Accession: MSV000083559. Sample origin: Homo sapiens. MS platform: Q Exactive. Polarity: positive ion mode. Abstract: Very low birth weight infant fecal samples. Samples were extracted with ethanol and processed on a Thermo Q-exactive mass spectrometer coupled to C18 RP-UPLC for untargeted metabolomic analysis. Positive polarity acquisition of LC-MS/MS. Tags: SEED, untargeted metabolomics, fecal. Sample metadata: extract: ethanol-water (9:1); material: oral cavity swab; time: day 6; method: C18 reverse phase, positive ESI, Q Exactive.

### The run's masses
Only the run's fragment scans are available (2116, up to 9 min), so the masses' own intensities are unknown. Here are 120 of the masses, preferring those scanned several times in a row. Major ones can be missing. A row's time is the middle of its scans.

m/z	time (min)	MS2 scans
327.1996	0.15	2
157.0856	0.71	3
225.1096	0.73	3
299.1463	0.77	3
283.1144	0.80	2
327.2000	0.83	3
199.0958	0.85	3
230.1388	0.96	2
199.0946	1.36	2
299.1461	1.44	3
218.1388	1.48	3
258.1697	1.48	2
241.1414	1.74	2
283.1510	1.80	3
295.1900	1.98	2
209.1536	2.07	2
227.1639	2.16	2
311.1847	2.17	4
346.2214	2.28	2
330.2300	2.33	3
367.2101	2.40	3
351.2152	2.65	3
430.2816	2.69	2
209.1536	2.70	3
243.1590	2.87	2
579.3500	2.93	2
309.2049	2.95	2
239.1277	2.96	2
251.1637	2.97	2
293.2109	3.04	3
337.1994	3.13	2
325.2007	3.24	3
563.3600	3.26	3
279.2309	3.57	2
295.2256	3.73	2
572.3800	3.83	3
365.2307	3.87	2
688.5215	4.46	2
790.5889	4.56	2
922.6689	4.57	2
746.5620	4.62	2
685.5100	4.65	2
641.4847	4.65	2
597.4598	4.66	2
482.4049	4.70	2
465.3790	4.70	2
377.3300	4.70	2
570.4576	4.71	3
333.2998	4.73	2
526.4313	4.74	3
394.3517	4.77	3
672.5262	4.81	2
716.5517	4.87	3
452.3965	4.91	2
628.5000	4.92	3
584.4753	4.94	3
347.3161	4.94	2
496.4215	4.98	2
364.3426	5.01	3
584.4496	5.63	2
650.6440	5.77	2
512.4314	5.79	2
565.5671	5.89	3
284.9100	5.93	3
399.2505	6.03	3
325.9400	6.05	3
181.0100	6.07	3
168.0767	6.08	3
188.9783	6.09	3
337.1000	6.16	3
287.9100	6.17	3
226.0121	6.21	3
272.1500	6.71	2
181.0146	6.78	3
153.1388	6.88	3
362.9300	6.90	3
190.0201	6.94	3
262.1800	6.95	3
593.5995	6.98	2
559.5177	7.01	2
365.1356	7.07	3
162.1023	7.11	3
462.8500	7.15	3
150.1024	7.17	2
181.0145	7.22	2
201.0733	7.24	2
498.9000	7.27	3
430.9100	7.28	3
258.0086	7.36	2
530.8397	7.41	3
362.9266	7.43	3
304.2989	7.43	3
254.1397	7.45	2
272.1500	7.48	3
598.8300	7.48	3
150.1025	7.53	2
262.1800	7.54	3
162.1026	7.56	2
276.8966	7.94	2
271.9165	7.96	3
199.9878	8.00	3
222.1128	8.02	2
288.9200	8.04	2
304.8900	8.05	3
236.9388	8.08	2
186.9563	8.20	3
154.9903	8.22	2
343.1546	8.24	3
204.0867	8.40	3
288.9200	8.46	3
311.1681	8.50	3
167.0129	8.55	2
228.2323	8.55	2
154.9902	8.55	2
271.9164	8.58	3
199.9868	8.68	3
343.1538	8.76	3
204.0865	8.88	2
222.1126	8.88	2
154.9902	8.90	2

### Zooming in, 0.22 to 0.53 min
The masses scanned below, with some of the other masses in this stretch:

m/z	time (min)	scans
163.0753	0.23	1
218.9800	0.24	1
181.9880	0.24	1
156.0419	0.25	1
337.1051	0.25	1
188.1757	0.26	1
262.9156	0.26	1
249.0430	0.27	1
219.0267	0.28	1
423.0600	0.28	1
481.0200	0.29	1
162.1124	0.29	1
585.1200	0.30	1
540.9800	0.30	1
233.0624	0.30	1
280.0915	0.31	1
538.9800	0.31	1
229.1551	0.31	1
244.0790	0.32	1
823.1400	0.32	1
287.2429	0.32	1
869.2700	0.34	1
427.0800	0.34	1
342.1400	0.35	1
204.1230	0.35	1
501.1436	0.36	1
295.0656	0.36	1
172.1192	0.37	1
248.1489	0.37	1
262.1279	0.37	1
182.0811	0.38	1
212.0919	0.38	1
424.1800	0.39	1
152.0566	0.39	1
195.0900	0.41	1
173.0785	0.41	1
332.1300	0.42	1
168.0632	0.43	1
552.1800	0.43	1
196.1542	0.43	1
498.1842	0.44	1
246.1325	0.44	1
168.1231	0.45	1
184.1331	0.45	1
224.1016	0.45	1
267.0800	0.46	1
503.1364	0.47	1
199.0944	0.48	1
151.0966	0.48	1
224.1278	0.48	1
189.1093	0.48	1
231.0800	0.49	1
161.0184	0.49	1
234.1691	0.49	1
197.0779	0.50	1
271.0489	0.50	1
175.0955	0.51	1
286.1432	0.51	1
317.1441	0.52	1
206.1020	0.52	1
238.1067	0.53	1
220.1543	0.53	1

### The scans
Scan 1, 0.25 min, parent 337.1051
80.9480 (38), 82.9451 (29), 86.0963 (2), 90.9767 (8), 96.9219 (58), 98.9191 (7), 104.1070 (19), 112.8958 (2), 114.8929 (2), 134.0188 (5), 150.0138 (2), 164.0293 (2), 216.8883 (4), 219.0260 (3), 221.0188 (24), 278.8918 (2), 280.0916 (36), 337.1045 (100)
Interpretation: Tentative composition C18H18NaO5+. This ion alone may not settle the call. Some main peaks are unassigned, so the spectrum may be mixed.

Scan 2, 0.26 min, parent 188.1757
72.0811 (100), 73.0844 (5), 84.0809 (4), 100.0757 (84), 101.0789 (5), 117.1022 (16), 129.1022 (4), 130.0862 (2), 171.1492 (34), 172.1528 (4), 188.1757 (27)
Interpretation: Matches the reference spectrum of N1-Acetylspermidine. Formula C9H21N3O, ion [M+H]+, structure CC(=O)NCCCNCCCCN. Class: Organic acids and derivatives > Carboximidic acids and derivatives.
Peaks:
72.0811: C4H10N+ loss of C5H12N2O
84.0809: C5H10N+ loss of C4H12N2O
100.0757: C5H10NO+ loss of C4H12N2
117.1022: C5H13N2O+ loss of C4H9N
129.1022: C6H13N2O+ loss of C3H9N
171.1492: C9H19N2O+ loss of NH3
188.1757: C9H22N3O+ precursor

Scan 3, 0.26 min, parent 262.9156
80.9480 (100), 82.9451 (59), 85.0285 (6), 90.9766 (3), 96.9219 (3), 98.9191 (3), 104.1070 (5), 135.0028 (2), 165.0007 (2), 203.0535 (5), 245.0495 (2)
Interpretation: Reads as inorganic or metal-containing ion. Confidence 0.80.

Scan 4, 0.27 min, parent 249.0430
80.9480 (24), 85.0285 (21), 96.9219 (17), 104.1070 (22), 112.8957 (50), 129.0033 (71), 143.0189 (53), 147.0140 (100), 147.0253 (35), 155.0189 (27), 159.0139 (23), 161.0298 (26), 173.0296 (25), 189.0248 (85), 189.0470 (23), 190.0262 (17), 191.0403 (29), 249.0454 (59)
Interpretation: Small ions: 85.0285 C4H5O2+.

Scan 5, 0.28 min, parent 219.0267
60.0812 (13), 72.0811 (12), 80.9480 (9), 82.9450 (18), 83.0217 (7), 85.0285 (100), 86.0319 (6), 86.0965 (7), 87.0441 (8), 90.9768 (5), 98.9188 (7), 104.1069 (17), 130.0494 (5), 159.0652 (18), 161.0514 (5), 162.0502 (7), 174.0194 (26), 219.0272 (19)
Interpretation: Tentative composition C6H12KO6+. A better scan would help confirm this.

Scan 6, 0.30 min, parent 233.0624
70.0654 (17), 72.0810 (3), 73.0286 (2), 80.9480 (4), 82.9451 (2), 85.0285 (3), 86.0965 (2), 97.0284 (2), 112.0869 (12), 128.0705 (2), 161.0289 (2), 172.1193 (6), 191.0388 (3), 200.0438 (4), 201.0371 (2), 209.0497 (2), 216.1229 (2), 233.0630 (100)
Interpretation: Neutral losses: CH4O to 201.0371. Small ions: 73.0286 C3H5O2+.

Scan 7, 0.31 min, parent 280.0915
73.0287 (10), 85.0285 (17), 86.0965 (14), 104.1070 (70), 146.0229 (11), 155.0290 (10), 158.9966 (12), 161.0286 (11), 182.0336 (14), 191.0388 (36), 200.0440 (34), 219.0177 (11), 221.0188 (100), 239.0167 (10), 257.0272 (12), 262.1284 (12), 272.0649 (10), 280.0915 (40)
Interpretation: [M+Na]+ of C8H20NO6P, probably Glycero-3-phosphocholine, C[N+](C)(C)CCOP(=O)([O-])OCC(O)CO. Confidence 0.76.
Chance of each structure for C8H20NO6P [M+Na]+:
0.76 Glycero-3-phosphocholine, C[N+](C)(C)CCOP(=O)([O-])OCC(O)CO
0.06 beta-glycerylphosphocholine, C[N+](C)(C)CCOP(=O)([O-])OC(CO)CO
0.18 none of these
Peaks:
73.0287: C3H5O2+
85.0285: C4H5O2+
86.0965: C5H12N+ loss of C3H8NaO6P
104.1070: C5H14NO+ choline
221.0188: C5H11NaO6P+ loss of C3H9N
280.0915: C8H20NNaO6P+ precursor

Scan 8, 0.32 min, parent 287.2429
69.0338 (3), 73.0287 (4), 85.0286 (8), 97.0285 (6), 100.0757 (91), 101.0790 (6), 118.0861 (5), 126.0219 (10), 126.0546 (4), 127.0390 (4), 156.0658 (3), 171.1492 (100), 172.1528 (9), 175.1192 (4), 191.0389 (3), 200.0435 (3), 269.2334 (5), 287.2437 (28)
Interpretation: [M+H]+ of C14H30N4O2, probably N1,N12-Diacetylspermine, CC(=O)NCCCNCCCCNCCCNC(C)=O. Confidence 0.71. Likely class: Carboximidic acids and derivatives.
Chance of each structure for C14H30N4O2 [M+H]+:
0.71 N1,N12-Diacetylspermine, CC(=O)NCCCNCCCCNCCCNC(C)=O
0.29 none of these
Peaks:
73.0287: C3H5O2+
85.0286: C4H5O2+
97.0285: C5H5O2+
100.0757: C5H10NO+ loss of C9H21N3O
118.0861: C5H12NO2+ loss of C9H19N3
126.0546: C6H8NO2+
171.1492: C9H19N2O+ loss of C5H12N2O
269.2334: C14H29N4O+ loss of H2O
287.2437: C14H31N4O2+ precursor

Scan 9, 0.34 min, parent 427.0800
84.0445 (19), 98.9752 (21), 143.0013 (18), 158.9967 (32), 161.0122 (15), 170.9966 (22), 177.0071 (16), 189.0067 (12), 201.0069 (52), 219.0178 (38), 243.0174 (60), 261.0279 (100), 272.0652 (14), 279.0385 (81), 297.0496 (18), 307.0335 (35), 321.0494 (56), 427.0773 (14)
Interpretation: Small ions: 84.0445 C4H6NO+.

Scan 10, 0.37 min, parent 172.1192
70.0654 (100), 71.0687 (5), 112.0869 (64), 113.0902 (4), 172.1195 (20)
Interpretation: C6H14N5O+; most likely C6H13N5O as [M+H]+. No structure assigned. Confidence 0.87.
Peaks:
70.0654: C4H8N+ loss of C2H6N4O
112.0869: C5H10N3+ loss of CH4N2O
172.1195: C6H14N5O+ precursor

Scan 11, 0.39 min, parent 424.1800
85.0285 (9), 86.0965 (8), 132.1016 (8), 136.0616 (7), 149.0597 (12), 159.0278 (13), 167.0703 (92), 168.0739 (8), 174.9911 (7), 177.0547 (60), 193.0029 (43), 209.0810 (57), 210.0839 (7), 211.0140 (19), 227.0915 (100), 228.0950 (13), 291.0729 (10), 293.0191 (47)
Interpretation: C17H30NO11+; most likely C17H26O11 as [M+NH4]+. No structure assigned. Confidence 0.94.
Chance of each structure for C17H26O11 [M+NH4]+:
0.15 COc1cc(C(O)C(O)CO)cc(OC)c1OC1OC(CO)C(O)C(O)C1O
0.13 COc1cc(C(O)C(CO)OC2OC(CO)C(O)C(O)C2O)cc(OC)c1O
0.12 COc1cc(C(OC2OC(CO)C(O)C(O)C2O)C(O)CO)cc(OC)c1O
0.03 COc1cc(C(O)C(O)COC2OC(CO)C(O)C(O)C2O)cc(OC)c1O
0.57 none of these
Peaks:
85.0285: C4H5O2+
149.0597: C9H9O2+
167.0703: C9H11O3+
177.0547: C10H9O3+
209.0810: C11H13O4+
227.0915: C11H15O5+ loss of C6H15NO6
291.0729: C11H15O9+ loss of C6H15NO2

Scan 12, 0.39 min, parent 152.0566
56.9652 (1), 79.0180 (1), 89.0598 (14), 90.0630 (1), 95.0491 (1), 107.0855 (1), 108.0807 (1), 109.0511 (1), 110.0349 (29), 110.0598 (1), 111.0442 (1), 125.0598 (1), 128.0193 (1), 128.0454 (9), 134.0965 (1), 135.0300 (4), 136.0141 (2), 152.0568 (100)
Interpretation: Ion formula C5H6N5O+; adduct and structure open. Confidence 0.97.
Peaks:
110.0349: C4H4N3O+ loss of CH2N2
135.0300: C5H3N4O+ loss of NH3
152.0568: C5H6N5O+ precursor

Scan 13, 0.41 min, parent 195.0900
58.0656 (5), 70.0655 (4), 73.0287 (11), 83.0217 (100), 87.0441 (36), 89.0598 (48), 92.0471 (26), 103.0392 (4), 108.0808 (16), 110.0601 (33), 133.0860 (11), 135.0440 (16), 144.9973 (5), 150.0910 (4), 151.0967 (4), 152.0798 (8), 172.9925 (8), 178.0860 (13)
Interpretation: Small ions: 89.0598 C4H9O2+, 87.0441 C4H7O2+, 73.0287 C3H5O2+, 58.0656 C3H8N+.

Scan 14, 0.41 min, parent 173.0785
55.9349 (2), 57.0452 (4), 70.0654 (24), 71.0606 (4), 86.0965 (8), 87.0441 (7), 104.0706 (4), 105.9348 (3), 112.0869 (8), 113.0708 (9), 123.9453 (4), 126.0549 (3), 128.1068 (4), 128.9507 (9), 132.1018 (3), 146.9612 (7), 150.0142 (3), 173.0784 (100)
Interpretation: Small ions: 113.0708 C5H9N2O+, 104.0706 C4H10NO2+, 71.0606 C3H7N2+, 70.0654 C4H8N+, 57.0452 C2H5N2+.

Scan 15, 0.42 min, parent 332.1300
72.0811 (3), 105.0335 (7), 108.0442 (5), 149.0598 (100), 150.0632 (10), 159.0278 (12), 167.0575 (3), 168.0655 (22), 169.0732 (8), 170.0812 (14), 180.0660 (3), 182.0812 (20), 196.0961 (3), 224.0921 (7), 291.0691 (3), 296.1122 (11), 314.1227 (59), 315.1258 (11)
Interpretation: Tentative composition C12H23NNaO8+. This ion alone may not settle the call. Confidence 0.56.
Peaks:
105.0335: C7H5O+
108.0442: C6H6NO+
149.0598: C9H9O2+
168.0655: C8H10NO3+
170.0812: C8H12NO3+
182.0812: C9H12NO3+
224.0921: C11H14NO4+
314.1227: C12H21NNaO7+ loss of H2O

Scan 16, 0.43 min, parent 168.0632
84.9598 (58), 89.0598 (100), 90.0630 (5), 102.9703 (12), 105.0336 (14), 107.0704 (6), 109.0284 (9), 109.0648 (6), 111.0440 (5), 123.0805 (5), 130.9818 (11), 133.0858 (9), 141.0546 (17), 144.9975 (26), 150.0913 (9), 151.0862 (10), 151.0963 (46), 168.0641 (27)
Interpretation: Small ions: 107.0704 C4H11O3+, 89.0598 C4H9O2+.

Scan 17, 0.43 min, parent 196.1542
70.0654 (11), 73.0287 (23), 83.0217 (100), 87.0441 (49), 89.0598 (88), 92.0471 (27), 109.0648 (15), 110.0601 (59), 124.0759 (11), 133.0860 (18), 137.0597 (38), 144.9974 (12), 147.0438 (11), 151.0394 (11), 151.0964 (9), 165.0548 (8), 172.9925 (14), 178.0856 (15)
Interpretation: Tentative composition C8H22NO4+.

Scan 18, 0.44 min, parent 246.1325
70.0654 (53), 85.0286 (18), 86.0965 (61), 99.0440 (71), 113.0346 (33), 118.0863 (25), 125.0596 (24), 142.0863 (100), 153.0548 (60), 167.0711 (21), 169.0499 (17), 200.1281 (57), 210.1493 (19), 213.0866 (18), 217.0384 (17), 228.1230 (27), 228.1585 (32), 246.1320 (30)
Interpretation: C11H20NO5+; most likely C11H19NO5 as [M+H]+. No structure assigned. Confidence 0.73. Likely class: Carboxylic acids and derivatives.
Peaks:
70.0654: C4H8N+ loss of C7H12O5
85.0286: C4H5O2+ loss of C7H15NO3
86.0965: C5H12N+ loss of C6H8O5
99.0440: C5H7O2+ loss of C6H13NO3
118.0863: C5H12NO2+ loss of C6H8O3
125.0596: C7H9O2+ loss of C4H11NO3
142.0863: C7H12NO2+ loss of C4H8O3
153.0548: C8H9O3+
167.0711: C9H11O3+
169.0499: C8H9O4+
200.1281: C10H18NO3+ loss of CH2O2
228.1230: C11H18NO4+ loss of H2O
246.1320: C11H20NO5+ precursor

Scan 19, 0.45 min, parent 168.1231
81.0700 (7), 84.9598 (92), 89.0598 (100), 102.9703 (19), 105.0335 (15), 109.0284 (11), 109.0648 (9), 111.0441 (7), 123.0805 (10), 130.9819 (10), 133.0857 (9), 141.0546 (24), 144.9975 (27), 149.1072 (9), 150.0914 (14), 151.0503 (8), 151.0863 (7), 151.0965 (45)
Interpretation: [M+NH4]+ of C6H14O4; best candidate, uncertain: Triethylene glycol, OCCOCCOCCO. Some main peaks are unassigned, so the spectrum may be mixed.

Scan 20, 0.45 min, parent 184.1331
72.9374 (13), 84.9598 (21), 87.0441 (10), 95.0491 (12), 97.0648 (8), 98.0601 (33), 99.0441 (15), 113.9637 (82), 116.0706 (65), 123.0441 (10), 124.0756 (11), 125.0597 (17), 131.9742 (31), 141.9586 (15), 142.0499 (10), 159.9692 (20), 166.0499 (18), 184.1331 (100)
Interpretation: C10H18NO2+; most likely C10H17NO2 as [M+H]+. No structure assigned.

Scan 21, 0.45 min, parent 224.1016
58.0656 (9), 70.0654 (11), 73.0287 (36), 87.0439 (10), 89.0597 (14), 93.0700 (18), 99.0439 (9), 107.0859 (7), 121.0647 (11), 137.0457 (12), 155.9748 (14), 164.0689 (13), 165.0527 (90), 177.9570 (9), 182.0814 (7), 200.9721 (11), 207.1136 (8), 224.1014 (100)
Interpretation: Tentative composition C8H15N3NaO3+. Confidence 0.59.
Peaks:
58.0656: C3H8N+ loss of C5H7N2NaO3
70.0654: C4H8N+ loss of C4H7N2NaO3
73.0287: C3H5O2+ loss of C5H10N3NaO
87.0439: C4H7O2+ loss of C4H8N3NaO
89.0597: C4H9O2+ loss of C4H6N3NaO
93.0700: C7H9+ loss of CH6N3NaO3
99.0439: C5H7O2+ loss of C3H8N3NaO
164.0689: C7H11NNaO2+ loss of CH4N2O
165.0527: C7H10NaO3+ loss of CH5N3
224.1014: C8H15N3NaO3+ precursor

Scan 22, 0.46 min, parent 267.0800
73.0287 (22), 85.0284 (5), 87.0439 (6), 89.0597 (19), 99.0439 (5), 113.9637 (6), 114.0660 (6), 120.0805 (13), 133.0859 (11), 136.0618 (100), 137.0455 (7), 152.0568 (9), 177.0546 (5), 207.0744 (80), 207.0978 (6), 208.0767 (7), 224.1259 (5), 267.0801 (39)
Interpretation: Small ions: 120.0805 C8H10N+, 114.0660 C4H8N3O+, 89.0597 C4H9O2+, 87.0439 C4H7O2+, 73.0287 C3H5O2+.

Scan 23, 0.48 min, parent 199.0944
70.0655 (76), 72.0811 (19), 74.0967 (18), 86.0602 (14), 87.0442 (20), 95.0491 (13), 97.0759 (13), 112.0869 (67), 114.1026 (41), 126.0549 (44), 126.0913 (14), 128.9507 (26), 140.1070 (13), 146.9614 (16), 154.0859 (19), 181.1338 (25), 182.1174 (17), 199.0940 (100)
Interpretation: Small ions: 97.0759 C5H9N2+, 87.0442 C4H7O2+, 70.0655 C4H8N+. Tentative formulas, best first: C6H11N6O2+, score 0.35.

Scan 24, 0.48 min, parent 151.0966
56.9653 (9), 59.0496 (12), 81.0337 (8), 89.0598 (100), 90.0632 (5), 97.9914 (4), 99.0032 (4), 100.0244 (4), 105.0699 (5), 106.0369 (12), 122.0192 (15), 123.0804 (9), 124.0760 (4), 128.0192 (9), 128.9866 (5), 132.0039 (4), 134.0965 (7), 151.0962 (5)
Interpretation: Elutes with scan 19, and the two masses fit one molecule, C6H14O4, as [M+NH4]+ there and [M+H]+ here. That would make the ion C6H15O4+.
Chance of each structure for C6H14O4 [M+H]+:
0.47 Triethylene glycol, OCCOCCOCCO
0.53 none of these
Peaks:
59.0496: C3H7O+ loss of C3H8O3
81.0337: C5H5O+
89.0598: C4H9O2+ loss of C2H6O2
151.0962: C6H15O4+ precursor

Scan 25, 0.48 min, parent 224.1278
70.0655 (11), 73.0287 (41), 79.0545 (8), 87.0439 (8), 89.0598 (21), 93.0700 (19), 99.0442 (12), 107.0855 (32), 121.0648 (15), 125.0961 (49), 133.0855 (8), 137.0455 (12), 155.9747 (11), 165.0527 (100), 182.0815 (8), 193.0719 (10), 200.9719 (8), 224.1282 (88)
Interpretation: Tentative composition C12H18NO3+. Confidence 0.72.
Peaks:
70.0655: C4H8N+ loss of C8H10O3
73.0287: C3H5O2+ loss of C9H13NO
79.0545: C6H7+ loss of C6H11NO3
87.0439: C4H7O2+ loss of C8H11NO
93.0700: C7H9+ loss of C5H9NO3
99.0442: C5H7O2+ loss of C7H11NO
107.0855: C8H11+ loss of C4H7NO3
121.0648: C8H9O+ loss of C4H9NO2
125.0961: C8H13O+ loss of C4H5NO2
182.0815: C9H12NO3+ loss of C3H6
224.1282: C12H18NO3+ precursor

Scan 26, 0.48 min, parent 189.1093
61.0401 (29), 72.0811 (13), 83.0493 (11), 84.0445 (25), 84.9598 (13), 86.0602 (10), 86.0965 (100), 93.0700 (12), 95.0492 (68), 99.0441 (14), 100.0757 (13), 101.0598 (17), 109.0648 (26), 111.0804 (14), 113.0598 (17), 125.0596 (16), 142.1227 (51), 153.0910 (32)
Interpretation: Small ions: 86.0965 C5H12N+.

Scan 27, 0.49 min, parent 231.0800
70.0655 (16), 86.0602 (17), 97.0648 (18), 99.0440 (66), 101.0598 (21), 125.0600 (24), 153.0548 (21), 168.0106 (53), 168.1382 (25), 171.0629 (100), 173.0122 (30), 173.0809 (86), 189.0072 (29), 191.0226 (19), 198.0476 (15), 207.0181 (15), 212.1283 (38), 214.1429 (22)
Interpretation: Small ions: 125.0600 C7H9O2+, 86.0602 C4H8NO+, 70.0655 C4H8N+.

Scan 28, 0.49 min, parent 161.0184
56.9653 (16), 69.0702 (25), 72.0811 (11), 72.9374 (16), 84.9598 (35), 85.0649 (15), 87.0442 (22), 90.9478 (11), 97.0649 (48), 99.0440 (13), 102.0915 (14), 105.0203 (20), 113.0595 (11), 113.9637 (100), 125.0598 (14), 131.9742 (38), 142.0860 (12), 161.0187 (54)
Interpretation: No annotation.

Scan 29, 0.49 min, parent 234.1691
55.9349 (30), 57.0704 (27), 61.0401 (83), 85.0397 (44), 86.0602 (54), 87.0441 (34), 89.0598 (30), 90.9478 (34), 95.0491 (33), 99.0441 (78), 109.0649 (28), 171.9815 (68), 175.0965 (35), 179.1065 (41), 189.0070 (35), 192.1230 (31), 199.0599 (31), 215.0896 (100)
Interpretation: Tentative composition C11H24NO4+. A better scan would help confirm this.

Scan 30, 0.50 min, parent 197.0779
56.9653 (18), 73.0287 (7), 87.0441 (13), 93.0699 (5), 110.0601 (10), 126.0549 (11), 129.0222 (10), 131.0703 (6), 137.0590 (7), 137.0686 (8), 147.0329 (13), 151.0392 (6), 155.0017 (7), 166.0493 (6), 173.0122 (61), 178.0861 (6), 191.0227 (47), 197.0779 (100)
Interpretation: Tentative composition C8H14NaO4+. A better scan would help confirm this.

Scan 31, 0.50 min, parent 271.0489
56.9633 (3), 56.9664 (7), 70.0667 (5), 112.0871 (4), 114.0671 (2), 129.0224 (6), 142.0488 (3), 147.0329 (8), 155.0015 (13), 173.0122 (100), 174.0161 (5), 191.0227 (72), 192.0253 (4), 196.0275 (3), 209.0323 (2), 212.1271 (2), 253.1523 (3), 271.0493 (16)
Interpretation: Reads as metal adduct ion. Confidence 0.67.

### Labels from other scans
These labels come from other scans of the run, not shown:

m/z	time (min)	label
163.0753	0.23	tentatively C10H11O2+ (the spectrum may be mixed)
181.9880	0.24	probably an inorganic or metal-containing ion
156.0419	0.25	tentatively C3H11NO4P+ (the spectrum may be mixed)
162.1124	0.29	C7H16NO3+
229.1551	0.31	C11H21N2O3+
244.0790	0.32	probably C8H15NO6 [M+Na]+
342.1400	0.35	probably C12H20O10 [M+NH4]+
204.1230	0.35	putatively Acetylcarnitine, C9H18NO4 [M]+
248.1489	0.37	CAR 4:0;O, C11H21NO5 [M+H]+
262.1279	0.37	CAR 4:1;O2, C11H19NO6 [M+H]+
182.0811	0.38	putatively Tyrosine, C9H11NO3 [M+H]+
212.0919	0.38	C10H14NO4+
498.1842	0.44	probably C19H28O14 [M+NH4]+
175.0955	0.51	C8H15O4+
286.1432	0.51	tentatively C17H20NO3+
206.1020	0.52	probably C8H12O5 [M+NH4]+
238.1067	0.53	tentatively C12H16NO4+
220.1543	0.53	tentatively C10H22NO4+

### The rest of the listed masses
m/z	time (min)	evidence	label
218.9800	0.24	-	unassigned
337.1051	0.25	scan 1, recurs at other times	tentatively C18H18NaO5+ (the spectrum may be mixed) (perhaps background, or a peak's tail)
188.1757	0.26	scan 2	putatively N1-Acetylspermidine, C9H21N3O [M+H]+
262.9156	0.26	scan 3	probably an inorganic or metal-containing ion
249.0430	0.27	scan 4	unassigned
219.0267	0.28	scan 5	tentatively C6H12KO6+
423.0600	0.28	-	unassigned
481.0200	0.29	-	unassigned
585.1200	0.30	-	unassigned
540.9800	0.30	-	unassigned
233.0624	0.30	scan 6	unassigned
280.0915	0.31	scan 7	likely Glycero-3-phosphocholine, C8H20NO6P [M+Na]+
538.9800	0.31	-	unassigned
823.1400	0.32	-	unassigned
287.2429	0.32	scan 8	likely N1,N12-Diacetylspermine, C14H30N4O2 [M+H]+
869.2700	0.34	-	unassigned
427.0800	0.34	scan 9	unassigned
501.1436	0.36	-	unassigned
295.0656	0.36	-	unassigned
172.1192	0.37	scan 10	probably C6H13N5O [M+H]+
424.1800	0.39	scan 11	probably C17H26O11 [M+NH4]+
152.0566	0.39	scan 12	C5H6N5O+
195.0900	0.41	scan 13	unassigned
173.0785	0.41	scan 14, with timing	probably [M+Na]+ of the molecule that gives 168.1231 (tentatively Triethylene glycol), usually a lab contaminant
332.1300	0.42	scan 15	tentatively C12H23NNaO8+
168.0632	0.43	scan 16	unassigned
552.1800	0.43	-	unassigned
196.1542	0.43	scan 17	tentatively C8H22NO4+
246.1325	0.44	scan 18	probably C11H19NO5 [M+H]+
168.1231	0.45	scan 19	tentatively Triethylene glycol, C6H14O4 [M+NH4]+ (the spectrum may be mixed), usually a lab contaminant
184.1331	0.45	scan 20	probably C10H17NO2 [M+H]+
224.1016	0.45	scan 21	tentatively C8H15N3NaO3+
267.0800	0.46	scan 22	unassigned
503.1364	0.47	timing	probably [M+Na]+ of the molecule that gives 498.1842 (C19H28O14)
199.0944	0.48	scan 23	unassigned
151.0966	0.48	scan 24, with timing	probably [M+H]+ of the molecule that gives 168.1231 (tentatively Triethylene glycol), usually a lab contaminant
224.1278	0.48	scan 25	tentatively C12H18NO3+
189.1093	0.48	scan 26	unassigned
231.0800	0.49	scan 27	unassigned
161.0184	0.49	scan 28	unassigned
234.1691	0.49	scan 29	tentatively C11H24NO4+
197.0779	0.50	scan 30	tentatively C8H14NaO4+
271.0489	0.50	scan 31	probably a metal adduct ion
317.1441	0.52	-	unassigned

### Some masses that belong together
- At 0.44 min, 2 masses probably come from one molecule, C19H28O14: 498.1842 [M+NH4]+ and 503.1364 [M+Na]+.
- At 0.45 min, 3 masses probably come from one molecule, tentatively Triethylene glycol (C6H14O4), usually a lab contaminant: 168.1231 [M+NH4]+, 151.0966 [M+H]+ and 173.0785 [M+Na]+.